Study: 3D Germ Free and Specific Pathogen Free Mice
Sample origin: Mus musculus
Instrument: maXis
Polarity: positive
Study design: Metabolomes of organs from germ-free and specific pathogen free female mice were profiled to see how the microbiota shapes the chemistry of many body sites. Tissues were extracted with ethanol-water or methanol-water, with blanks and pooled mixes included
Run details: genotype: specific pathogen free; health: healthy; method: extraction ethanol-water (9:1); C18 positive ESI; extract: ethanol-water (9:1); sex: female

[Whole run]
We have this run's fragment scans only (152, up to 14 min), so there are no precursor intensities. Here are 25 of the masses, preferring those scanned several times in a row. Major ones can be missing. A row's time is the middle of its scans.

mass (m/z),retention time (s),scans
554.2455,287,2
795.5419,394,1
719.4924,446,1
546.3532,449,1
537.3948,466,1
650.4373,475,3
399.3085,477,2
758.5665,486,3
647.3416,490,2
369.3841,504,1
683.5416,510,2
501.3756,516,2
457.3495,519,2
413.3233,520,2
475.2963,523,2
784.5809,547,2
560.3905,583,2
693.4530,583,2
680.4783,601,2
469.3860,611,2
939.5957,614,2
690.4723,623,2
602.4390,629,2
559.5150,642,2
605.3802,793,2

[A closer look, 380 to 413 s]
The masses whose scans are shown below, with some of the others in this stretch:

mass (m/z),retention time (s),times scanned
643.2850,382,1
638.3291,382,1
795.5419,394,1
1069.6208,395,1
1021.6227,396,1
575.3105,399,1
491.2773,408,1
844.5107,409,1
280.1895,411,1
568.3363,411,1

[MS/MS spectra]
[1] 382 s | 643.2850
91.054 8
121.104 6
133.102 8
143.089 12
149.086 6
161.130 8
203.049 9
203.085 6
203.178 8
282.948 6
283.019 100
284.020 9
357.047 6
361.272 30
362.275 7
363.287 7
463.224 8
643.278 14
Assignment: A weak lead: LPI 20:4, C29H49O12P, [M+Na]+.
Annotated peaks: m/z 91.054 C7H7+; m/z 203.085 C16H11+; m/z 283.019 C6H13NaO9P+; m/z 363.287 C21H40NaO3+; m/z 463.224 C23H37NaO6P+ loss of C6H12O6; m/z 643.278 C29H49NaO12P+ precursor

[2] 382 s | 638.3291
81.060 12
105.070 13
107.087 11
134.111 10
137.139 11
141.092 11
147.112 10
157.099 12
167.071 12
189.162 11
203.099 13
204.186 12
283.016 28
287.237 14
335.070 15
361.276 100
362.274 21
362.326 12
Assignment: Comes out with scan 1, and together they fit one molecule, C29H49O12P, as [M+Na]+ there and [M+NH4]+ here. So this ion is probably C29H53NO12P+.
Annotated peaks: m/z 105.070 C8H9+; m/z 141.092 C8H13O2+; m/z 167.071 C9H11O3+; m/z 283.016 C15H8O4P+; m/z 287.237 C20H31O+; m/z 362.326 C20H44NO4+

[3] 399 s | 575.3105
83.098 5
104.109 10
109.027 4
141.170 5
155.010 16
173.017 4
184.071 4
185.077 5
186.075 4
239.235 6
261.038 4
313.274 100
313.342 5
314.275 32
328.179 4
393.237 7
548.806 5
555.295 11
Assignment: Ion formula probably C30H49NaO7P+. Another ion of the same compound would help confirm this.
Annotated peaks: m/z 109.027 C4H6NaO2+; m/z 313.274 C19H37O3+; m/z 393.237 C17H39NaO6P+ loss of C13H10O

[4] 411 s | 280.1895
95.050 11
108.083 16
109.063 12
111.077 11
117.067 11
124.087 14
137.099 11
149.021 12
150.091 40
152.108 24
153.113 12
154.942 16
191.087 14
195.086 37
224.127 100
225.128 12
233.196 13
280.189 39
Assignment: Ion formula probably C16H26NO3+. Some main peaks are unassigned, so the spectrum may be mixed.

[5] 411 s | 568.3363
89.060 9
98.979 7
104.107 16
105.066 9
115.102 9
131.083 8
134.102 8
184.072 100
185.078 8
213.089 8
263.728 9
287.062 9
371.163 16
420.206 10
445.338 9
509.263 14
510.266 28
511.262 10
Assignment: A weak lead: LPC 22:6, C30H50NO7P, [M+H]+.
Annotated peaks: m/z 104.107 C5H14NO+; m/z 184.072 C5H15NO4P+; m/z 213.089 C7H18O5P+; m/z 371.163 C18H28O6P+ loss of C12H23NO; m/z 509.263 C27H42O7P+ loss of C3H9N

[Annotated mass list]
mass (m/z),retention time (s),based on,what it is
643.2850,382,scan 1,"tentatively LPI 20:4, C29H49O12P [M+Na]+"
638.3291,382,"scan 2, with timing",probably [M+NH4]+ of the molecule that gives 643.2850 (tentatively LPI 20:4)
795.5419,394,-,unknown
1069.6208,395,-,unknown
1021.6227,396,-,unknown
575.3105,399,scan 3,tentatively C30H49NaO7P+
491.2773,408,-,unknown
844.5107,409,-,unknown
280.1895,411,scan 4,tentatively C16H26NO3+ (the spectrum may be mixed)
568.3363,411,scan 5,"tentatively LPC 22:6, C30H50NO7P [M+H]+"

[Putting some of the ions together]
- At 382 s, 2 masses probably come from one molecule, tentatively LPI 20:4 (C29H49O12P): 643.2850 [M+Na]+ and 638.3291 [M+NH4]+.